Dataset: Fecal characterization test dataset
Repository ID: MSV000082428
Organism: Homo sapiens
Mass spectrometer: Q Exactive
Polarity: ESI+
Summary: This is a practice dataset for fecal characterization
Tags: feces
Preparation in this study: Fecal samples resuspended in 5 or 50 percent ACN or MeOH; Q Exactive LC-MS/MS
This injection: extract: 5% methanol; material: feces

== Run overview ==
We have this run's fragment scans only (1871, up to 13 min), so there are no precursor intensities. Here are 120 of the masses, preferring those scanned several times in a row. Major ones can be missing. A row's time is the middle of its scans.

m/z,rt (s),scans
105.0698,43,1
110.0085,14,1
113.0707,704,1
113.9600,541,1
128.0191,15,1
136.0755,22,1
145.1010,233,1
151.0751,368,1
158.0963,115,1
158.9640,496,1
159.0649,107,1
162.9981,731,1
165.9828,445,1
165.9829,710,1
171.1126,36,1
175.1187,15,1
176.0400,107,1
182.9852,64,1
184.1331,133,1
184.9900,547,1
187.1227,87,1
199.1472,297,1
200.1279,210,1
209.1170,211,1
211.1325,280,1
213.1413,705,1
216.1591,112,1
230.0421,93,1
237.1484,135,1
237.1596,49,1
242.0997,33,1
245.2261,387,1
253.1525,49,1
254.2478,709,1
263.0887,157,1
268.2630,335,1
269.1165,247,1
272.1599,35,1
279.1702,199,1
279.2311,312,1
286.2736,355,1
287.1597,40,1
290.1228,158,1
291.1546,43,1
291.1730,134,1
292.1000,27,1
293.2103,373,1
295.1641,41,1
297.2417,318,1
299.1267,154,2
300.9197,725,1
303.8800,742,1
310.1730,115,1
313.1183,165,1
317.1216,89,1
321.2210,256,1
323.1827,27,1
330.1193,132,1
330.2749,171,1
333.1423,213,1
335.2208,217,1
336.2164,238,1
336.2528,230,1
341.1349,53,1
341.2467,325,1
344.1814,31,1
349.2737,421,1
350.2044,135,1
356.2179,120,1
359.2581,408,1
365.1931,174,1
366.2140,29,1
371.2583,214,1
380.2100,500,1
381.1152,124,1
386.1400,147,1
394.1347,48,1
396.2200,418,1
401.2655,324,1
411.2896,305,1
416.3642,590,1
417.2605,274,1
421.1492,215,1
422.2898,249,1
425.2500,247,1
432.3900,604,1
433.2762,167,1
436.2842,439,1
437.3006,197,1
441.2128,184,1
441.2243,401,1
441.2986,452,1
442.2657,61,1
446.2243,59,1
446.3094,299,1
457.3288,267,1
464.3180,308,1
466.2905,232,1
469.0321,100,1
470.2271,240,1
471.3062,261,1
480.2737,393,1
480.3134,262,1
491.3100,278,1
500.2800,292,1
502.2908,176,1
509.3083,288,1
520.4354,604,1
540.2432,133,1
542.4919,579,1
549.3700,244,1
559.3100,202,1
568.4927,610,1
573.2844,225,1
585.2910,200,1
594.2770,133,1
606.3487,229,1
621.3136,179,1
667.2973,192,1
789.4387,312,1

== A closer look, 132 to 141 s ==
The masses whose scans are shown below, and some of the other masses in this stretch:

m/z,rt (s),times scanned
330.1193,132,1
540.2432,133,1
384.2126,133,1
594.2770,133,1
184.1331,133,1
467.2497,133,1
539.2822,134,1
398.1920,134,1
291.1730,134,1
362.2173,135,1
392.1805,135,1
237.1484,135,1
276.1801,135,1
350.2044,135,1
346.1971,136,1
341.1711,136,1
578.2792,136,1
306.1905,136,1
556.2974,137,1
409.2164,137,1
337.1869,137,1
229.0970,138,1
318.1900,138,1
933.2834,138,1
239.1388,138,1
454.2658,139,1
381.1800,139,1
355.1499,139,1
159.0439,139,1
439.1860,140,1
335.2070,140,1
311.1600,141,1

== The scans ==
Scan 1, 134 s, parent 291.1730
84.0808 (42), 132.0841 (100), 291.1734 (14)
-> Level 3: related to the [M+H]+ ion of Met-Leu, CSCCC(N)C(=O)NC(CC(C)C)C(=O)O, with +C2H4 (+28.0313 Da). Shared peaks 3, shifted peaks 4. That gives C13H26N2O3S ([M+H]+).
Fragment ions:
- 84.0808 = C5H10N+
- 132.0841 = C6H14NS+
- 291.1734 = C13H27N2O3S+ precursor

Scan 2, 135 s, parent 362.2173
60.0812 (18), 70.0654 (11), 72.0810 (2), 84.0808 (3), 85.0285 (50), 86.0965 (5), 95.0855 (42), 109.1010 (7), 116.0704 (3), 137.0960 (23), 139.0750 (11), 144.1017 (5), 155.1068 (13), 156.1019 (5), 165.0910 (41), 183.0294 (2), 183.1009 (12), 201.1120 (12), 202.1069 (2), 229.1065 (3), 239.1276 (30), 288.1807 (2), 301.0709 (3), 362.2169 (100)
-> Lipid CAR 10:1;O3 (C17H31NO7, [M+H]+); chains and positions are not fixed.
Fragment ions:
- 60.0812 = C3H10N+
- 70.0654 = C4H8N+
- 72.0810 = C4H10N+
- 84.0808 = C5H10N+
- 85.0285 = C4H5O2+
- 86.0965 = C5H12N+
- 95.0855 = C7H11+
- 109.1010 = C8H13+
- 116.0704 = C5H10NO2+
- 137.0960 = C9H13O+
- 139.0750 = C8H11O2+
- 144.1017 = C7H14NO2+
- 155.1068 = C9H15O2+
- 156.1019 = C8H14NO2+
- 165.0910 = C10H13O2+
- 183.0294 = C8H7O5+
- 183.1009 = C10H15O3+
- 201.1120 = C10H17O4+
- 202.1069 = C9H16NO4+
- 229.1065 = C11H17O5+
- 288.1807 = C14H26NO5+ (C3H6O2 lost)
- 362.2169 = C17H32NO7+ precursor

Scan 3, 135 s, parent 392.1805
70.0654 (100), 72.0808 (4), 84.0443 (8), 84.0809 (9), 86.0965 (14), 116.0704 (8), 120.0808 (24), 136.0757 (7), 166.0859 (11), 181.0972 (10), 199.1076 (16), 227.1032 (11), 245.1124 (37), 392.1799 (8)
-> Ion C19H26N3O6+, likely [M+H]+ of C19H25N3O6; structure open.
Ranked candidates for C19H25N3O6 [M+H]+:
- Pro-Phe-Glu, O=C(O)CCC(NC(=O)C(Cc1ccccc1)NC(=O)C1CCCN1)C(=O)O (9%)
- Pro-Glu-Phe, O=C(O)CCC(NC(=O)C1CCCN1)C(=O)NC(Cc1ccccc1)C(=O)O (9%)
- COC(=O)C(CC(=O)O)NC(=O)C1CCCN1C(=O)C(N)Cc1ccccc1 (in silico) (3%)
- none of these (79%)
Fragment ions:
- 70.0654 = C4H8N+
- 72.0808 = C4H10N+
- 84.0443 = C4H6NO+
- 84.0809 = C5H10N+
- 86.0965 = C5H12N+
- 116.0704 = C5H10NO2+
- 120.0808 = C8H10N+
- 136.0757 = C8H10NO+
- 166.0859 = C9H12NO2+
- 181.0972 = C9H13N2O2+
- 199.1076 = C9H15N2O3+
- 227.1032 = C10H15N2O4+
- 245.1124 = C10H17N2O5+
- 392.1799 = C19H26N3O6+ precursor

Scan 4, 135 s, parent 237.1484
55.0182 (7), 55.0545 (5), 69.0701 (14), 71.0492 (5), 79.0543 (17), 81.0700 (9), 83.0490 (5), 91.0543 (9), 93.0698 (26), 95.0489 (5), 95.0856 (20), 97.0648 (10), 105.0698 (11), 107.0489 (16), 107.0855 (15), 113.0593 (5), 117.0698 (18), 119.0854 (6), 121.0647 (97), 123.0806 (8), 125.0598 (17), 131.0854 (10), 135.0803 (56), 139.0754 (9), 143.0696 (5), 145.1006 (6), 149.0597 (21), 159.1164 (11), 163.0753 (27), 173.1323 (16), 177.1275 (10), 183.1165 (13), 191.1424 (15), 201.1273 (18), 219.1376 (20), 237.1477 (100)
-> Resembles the [M+H-H2O]+ spectrum of Dihydrojasmonic Acid (CCCCCC1C(=O)CCC1CC(=O)O, m/z 195.1380); the precursor differs by +C2H2O. (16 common, 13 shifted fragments) Ion formula C14H21O3+. The link is tentative.
Fragment ions:
- 55.0182 = C3H3O+
- 55.0545 = C4H7+
- 69.0701 = C5H9+
- 71.0492 = C4H7O+
- 79.0543 = C6H7+
- 81.0700 = C6H9+
- 83.0490 = C5H7O+
- 91.0543 = C7H7+
- 93.0698 = C7H9+
- 95.0489 = C6H7O+
- 95.0856 = C7H11+
- 97.0648 = C6H9O+
- 105.0698 = C8H9+
- 107.0489 = C7H7O+
- 107.0855 = C8H11+
- 113.0593 = C6H9O2+
- 117.0698 = C9H9+
- 119.0854 = C9H11+
- 121.0647 = C8H9O+
- 123.0806 = C8H11O+
- 125.0598 = C7H9O2+
- 131.0854 = C10H11+
- 135.0803 = C9H11O+
- 139.0754 = C8H11O2+ (C6H10O lost)
- 149.0597 = C9H9O2+ (C5H12O lost)
- 159.1164 = C12H15+ (C2H6O3 lost)
- 163.0753 = C10H11O2+ (C4H10O lost)
- 177.1275 = C12H17O+ (C2H4O2 lost)
- 191.1424 = C13H19O+ (CH2O2 lost)
- 201.1273 = C14H17O+ (2 H2O lost)
- 219.1376 = C14H19O2+ (H2O lost)
- 237.1477 = C14H21O3+ precursor

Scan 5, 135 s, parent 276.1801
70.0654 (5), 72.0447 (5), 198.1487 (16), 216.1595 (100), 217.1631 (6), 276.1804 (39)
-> Composition C13H26NO5+; not identified further.
Fragment ions:
- 70.0654 = C4H8N+
- 72.0447 = C3H6NO+
- 198.1487 = C11H20NO2+ (C2H6O3 lost)
- 216.1595 = C11H22NO3+ (C2H4O2 lost)
- 276.1804 = C13H26NO5+ precursor

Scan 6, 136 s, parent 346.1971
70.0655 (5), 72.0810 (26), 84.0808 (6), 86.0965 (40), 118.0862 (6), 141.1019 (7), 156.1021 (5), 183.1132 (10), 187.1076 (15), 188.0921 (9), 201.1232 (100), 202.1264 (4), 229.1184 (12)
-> Tentatively Asp-Leu-Val, CC(C)CC(NC(=O)C(N)CC(=O)O)C(=O)NC(C(=O)O)C(C)C or a related isomer (C15H27N3O6, [M+H]+).
Ranked candidates for C15H27N3O6 [M+H]+:
- Asp-Leu-Val, CC(C)CC(NC(=O)C(N)CC(=O)O)C(=O)NC(C(=O)O)C(C)C (8%)
- Asp-Ile-Val, CCC(C)C(NC(=O)C(N)CC(=O)O)C(=O)NC(C(=O)O)C(C)C (7%)
- none of these (85%)
Fragment ions:
- 70.0655 = C4H8N+
- 72.0810 = C4H10N+
- 84.0808 = C5H10N+
- 86.0965 = C5H12N+
- 118.0862 = C5H12NO2+
- 141.1019 = C7H13N2O+
- 156.1021 = C8H14NO2+
- 183.1132 = C9H15N2O2+
- 187.1076 = C8H15N2O3+
- 188.0921 = C8H14NO4+
- 201.1232 = C9H17N2O3+
- 229.1184 = C10H17N2O4+

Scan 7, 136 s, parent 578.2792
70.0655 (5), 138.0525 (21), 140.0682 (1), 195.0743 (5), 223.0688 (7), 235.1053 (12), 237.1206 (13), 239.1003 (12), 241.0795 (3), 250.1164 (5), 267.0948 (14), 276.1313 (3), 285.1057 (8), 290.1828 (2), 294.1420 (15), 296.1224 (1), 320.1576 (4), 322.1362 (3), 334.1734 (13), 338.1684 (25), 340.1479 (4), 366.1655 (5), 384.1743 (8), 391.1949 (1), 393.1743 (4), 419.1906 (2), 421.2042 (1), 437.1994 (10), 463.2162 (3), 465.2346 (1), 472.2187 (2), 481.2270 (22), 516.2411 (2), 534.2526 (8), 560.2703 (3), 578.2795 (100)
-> Ion C25H41N5NaO9+, likely [M+Na]+ of C25H41N5O9; structure open.
Fragment ions:
- 70.0655 = C4H8N+
- 138.0525 = C5H9NNaO2+
- 140.0682 = C5H11NNaO2+
- 195.0743 = C7H12N2NaO3+
- 223.0688 = C8H12N2NaO4+
- 235.1053 = C10H16N2NaO3+
- 237.1206 = C10H18N2NaO3+
- 239.1003 = C9H16N2NaO4+
- 241.0795 = C8H14N2NaO5+
- 250.1164 = C10H17N3NaO3+
- 267.0948 = C10H16N2NaO5+
- 276.1313 = C12H19N3NaO3+
- 285.1057 = C10H18N2NaO6+
- 294.1420 = C12H21N3NaO4+
- 296.1224 = C11H19N3NaO5+
- 334.1734 = C15H25N3NaO4+
- 338.1684 = C14H25N3NaO5+
- 340.1479 = C13H23N3NaO6+
- 366.1655 = C17H24N3O6+
- 384.1743 = C15H27N3NaO7+
- 393.1743 = C16H26N4NaO6+
- 421.2042 = C18H30N4NaO6+
- 437.1994 = C18H30N4NaO7+
- 463.2162 = C20H32N4NaO7+
- 465.2346 = C22H33N4O7+
- 472.2187 = C23H30N5O6+
- 481.2270 = C20H34N4NaO8+ (C5H7NO lost)
- 516.2411 = C23H35N5NaO7+ (C2H6O2 lost)
- 534.2526 = C23H37N5NaO8+ (C2H4O lost)
- 560.2703 = C25H39N5NaO8+ (H2O lost)
- 578.2795 = C25H41N5NaO9+ precursor

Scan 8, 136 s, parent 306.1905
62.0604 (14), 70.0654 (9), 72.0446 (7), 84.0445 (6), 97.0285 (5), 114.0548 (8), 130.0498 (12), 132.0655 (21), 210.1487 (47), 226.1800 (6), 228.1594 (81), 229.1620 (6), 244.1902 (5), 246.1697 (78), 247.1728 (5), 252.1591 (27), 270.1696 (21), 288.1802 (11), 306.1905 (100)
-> Ion C14H28NO6+, likely [M+H]+ of C14H27NO6; structure open.
Fragment ions:
- 62.0604 = C2H8NO+
- 70.0654 = C4H8N+
- 72.0446 = C3H6NO+
- 84.0445 = C4H6NO+
- 97.0285 = C5H5O2+
- 114.0548 = C5H8NO2+
- 130.0498 = C5H8NO3+
- 132.0655 = C5H10NO3+
- 210.1487 = C12H20NO2+
- 226.1800 = C13H24NO2+ (CH4O4 lost)
- 228.1594 = C12H22NO3+ (C2H6O3 lost)
- 244.1902 = C13H26NO3+ (CH2O3 lost)
- 246.1697 = C12H24NO4+ (C2H4O2 lost)
- 252.1591 = C14H22NO3+ (3 H2O lost)
- 270.1696 = C14H24NO4+ (2 H2O lost)
- 288.1802 = C14H26NO5+ (H2O lost)
- 306.1905 = C14H28NO6+ precursor

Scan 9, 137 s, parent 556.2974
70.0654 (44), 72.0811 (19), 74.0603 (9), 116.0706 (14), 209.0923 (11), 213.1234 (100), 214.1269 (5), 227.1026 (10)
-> Elutes with scan 7, and the two masses fit one molecule, C25H41N5O9, as [M+Na]+ there and [M+H]+ here. So this ion is probably C25H42N5O9+.
Ranked candidates for C25H41N5O9 [M+H]+:
- CC(=O)NC(C(=O)NC(C(=O)NC(C(=O)N1CCCC1C(=O)N1CCCC1C(=O)O)C(C)C)C(C)O)C(C)O (in silico) (20%)
- none of these (80%)
Fragment ions:
- 70.0654 = C4H8N+
- 72.0811 = C4H10N+
- 74.0603 = C3H8NO+
- 116.0706 = C5H10NO2+
- 209.0923 = C10H13N2O3+
- 213.1234 = C10H17N2O3+
- 227.1026 = C10H15N2O4+

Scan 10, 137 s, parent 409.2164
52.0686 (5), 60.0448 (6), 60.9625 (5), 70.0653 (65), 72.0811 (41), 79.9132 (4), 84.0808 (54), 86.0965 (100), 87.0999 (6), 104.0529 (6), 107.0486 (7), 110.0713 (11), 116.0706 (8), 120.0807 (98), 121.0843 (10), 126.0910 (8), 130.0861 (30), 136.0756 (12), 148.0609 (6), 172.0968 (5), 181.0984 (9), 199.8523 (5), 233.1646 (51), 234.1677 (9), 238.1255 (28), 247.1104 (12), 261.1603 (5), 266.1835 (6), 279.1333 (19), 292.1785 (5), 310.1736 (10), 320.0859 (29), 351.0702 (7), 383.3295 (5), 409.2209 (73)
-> Small ions: 172.0968 C8H14NO3+, 136.0756 C8H10NO+, 130.0861 C6H12NO2+, 126.0910 C7H12NO+, 120.0807 C8H10N+, 116.0706 C5H10NO2+, 110.0713 C5H8N3+, 86.0965 C5H12N+, 84.0808 C5H10N+, 72.0811 C4H10N+, 70.0653 C4H8N+, 60.0448 C2H6NO+.

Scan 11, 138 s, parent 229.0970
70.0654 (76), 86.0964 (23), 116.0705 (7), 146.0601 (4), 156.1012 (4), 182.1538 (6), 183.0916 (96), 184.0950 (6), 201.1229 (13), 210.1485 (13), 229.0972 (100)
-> Composition C13H13N2O2+; not identified further.
Fragment ions:
- 70.0654 = C4H8N+
- 146.0601 = C9H8NO+ (C4H5NO lost)
- 183.0916 = C12H11N2+ (CH2O2 lost)
- 229.0972 = C13H13N2O2+ precursor

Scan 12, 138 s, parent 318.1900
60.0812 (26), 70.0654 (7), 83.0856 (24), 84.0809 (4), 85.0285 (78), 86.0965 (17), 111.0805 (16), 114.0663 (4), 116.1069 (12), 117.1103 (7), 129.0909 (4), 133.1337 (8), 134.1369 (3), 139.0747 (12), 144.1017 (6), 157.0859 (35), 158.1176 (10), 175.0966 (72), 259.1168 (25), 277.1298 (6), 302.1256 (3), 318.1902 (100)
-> CAR 8:1;O2, C15H27NO6, [M+H]+; acylcarnitine by its class-specific fragments. Only the carbons, unsaturation and extra oxygens of the chain are known.
Fragment ions:
- 60.0812 = C3H10N+
- 70.0654 = C4H8N+
- 83.0856 = C6H11+
- 84.0809 = C5H10N+
- 85.0285 = C4H5O2+
- 86.0965 = C5H12N+
- 111.0805 = C7H11O+
- 116.1069 = C6H14NO+
- 129.0909 = C7H13O2+
- 139.0747 = C8H11O2+
- 144.1017 = C7H14NO2+
- 157.0859 = C8H13O3+
- 158.1176 = C8H16NO2+
- 175.0966 = C8H15O4+
- 259.1168 = C12H19O6+ (C3H9N lost)
- 318.1902 = C15H28NO6+ precursor

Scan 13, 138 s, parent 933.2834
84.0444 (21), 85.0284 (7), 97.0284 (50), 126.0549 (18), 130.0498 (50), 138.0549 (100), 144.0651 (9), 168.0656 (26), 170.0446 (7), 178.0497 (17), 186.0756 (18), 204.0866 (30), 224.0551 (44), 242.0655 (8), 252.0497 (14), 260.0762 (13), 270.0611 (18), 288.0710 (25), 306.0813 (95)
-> Small ions: 168.0656 C8H10NO3+, 144.0651 C6H10NO3+, 138.0549 C7H8NO2+, 130.0498 C5H8NO3+, 126.0549 C6H8NO2+, 97.0284 C5H5O2+, 85.0284 C4H5O2+, 84.0444 C4H6NO+.

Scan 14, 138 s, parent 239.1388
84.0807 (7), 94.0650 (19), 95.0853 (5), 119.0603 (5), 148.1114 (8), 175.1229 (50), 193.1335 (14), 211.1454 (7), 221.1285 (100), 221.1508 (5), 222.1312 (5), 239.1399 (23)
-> Ion C12H19N2O3+, likely [M+H]+ of C12H18N2O3; structure open.
Fragment ions:
- 84.0807 = C5H10N+
- 94.0650 = C6H8N+
- 95.0853 = C7H11+
- 119.0603 = C7H7N2+
- 148.1114 = C10H14N+ (C2H5NO3 lost)
- 175.1229 = C11H15N2+ (CH2O2 + H2O lost)
- 193.1335 = C11H17N2O+ (CH2O2 lost)
- 221.1285 = C12H17N2O2+ (H2O lost)
- 239.1399 = C12H19N2O3+ precursor

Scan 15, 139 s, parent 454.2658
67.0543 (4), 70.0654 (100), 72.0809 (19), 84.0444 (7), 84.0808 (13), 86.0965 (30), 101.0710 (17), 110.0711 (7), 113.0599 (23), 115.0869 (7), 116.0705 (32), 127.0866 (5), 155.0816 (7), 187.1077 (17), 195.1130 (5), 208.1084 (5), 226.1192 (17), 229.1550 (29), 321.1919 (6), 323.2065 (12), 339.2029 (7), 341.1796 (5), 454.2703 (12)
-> Ion C21H36N5O6+, likely [M+H]+ of C21H35N5O6; structure open.
Fragment ions:
- 67.0543 = C5H7+
- 70.0654 = C4H8N+
- 72.0809 = C4H10N+
- 84.0444 = C4H6NO+
- 84.0808 = C5H10N+
- 86.0965 = C5H12N+
- 101.0710 = C4H9N2O+
- 110.0711 = C5H8N3+
- 113.0599 = C6H9O2+
- 115.0869 = C5H11N2O+
- 116.0705 = C5H10NO2+
- 127.0866 = C6H11N2O+
- 155.0816 = C7H11N2O2+
- 187.1077 = C8H15N2O3+
- 195.1130 = C10H15N2O2+
- 208.1084 = C10H14N3O2+
- 226.1192 = C10H16N3O3+
- 229.1550 = C11H21N2O3+
- 321.1919 = C16H25N4O3+
- 323.2065 = C16H27N4O3+
- 339.2029 = C16H27N4O4+
- 454.2703 = C21H36N5O6+ precursor

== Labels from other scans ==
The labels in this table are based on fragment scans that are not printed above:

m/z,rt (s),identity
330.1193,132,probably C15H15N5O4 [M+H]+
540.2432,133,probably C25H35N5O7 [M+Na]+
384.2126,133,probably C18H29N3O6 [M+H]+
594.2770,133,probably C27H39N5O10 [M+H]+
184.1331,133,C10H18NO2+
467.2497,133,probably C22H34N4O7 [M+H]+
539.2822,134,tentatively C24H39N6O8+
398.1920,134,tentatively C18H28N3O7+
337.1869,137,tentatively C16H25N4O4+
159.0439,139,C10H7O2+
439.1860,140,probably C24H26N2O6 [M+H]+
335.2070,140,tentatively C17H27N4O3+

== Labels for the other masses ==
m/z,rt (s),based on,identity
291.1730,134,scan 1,probably C13H26N2O3S [M+H]+
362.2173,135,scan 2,"CAR 10:1;O3, C17H31NO7 [M+H]+"
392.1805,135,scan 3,probably C19H25N3O6 [M+H]+
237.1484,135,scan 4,C14H21O3+
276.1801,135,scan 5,C13H26NO5+
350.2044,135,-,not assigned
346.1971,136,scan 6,"tentatively Asp-Leu-Val or an isomer, C15H27N3O6 [M+H]+"
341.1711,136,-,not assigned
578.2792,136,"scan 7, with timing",probably [M+Na]+ of the molecule that gives 556.2974 (C25H41N5O9)
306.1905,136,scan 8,probably C14H27NO6 [M+H]+
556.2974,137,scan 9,probably C25H41N5O9 [M+H]+
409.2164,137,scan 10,not assigned
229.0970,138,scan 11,C13H13N2O2+
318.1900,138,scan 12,"CAR 8:1;O2, C15H27NO6 [M+H]+"
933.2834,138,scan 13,not assigned
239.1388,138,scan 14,probably C12H18N2O3 [M+H]+
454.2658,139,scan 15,probably C21H35N5O6 [M+H]+
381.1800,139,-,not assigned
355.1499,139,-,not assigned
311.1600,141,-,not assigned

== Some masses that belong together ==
- At 137 s, 2 masses probably come from one molecule, C25H41N5O9: 556.2974 [M+H]+ and 578.2792 [M+Na]+.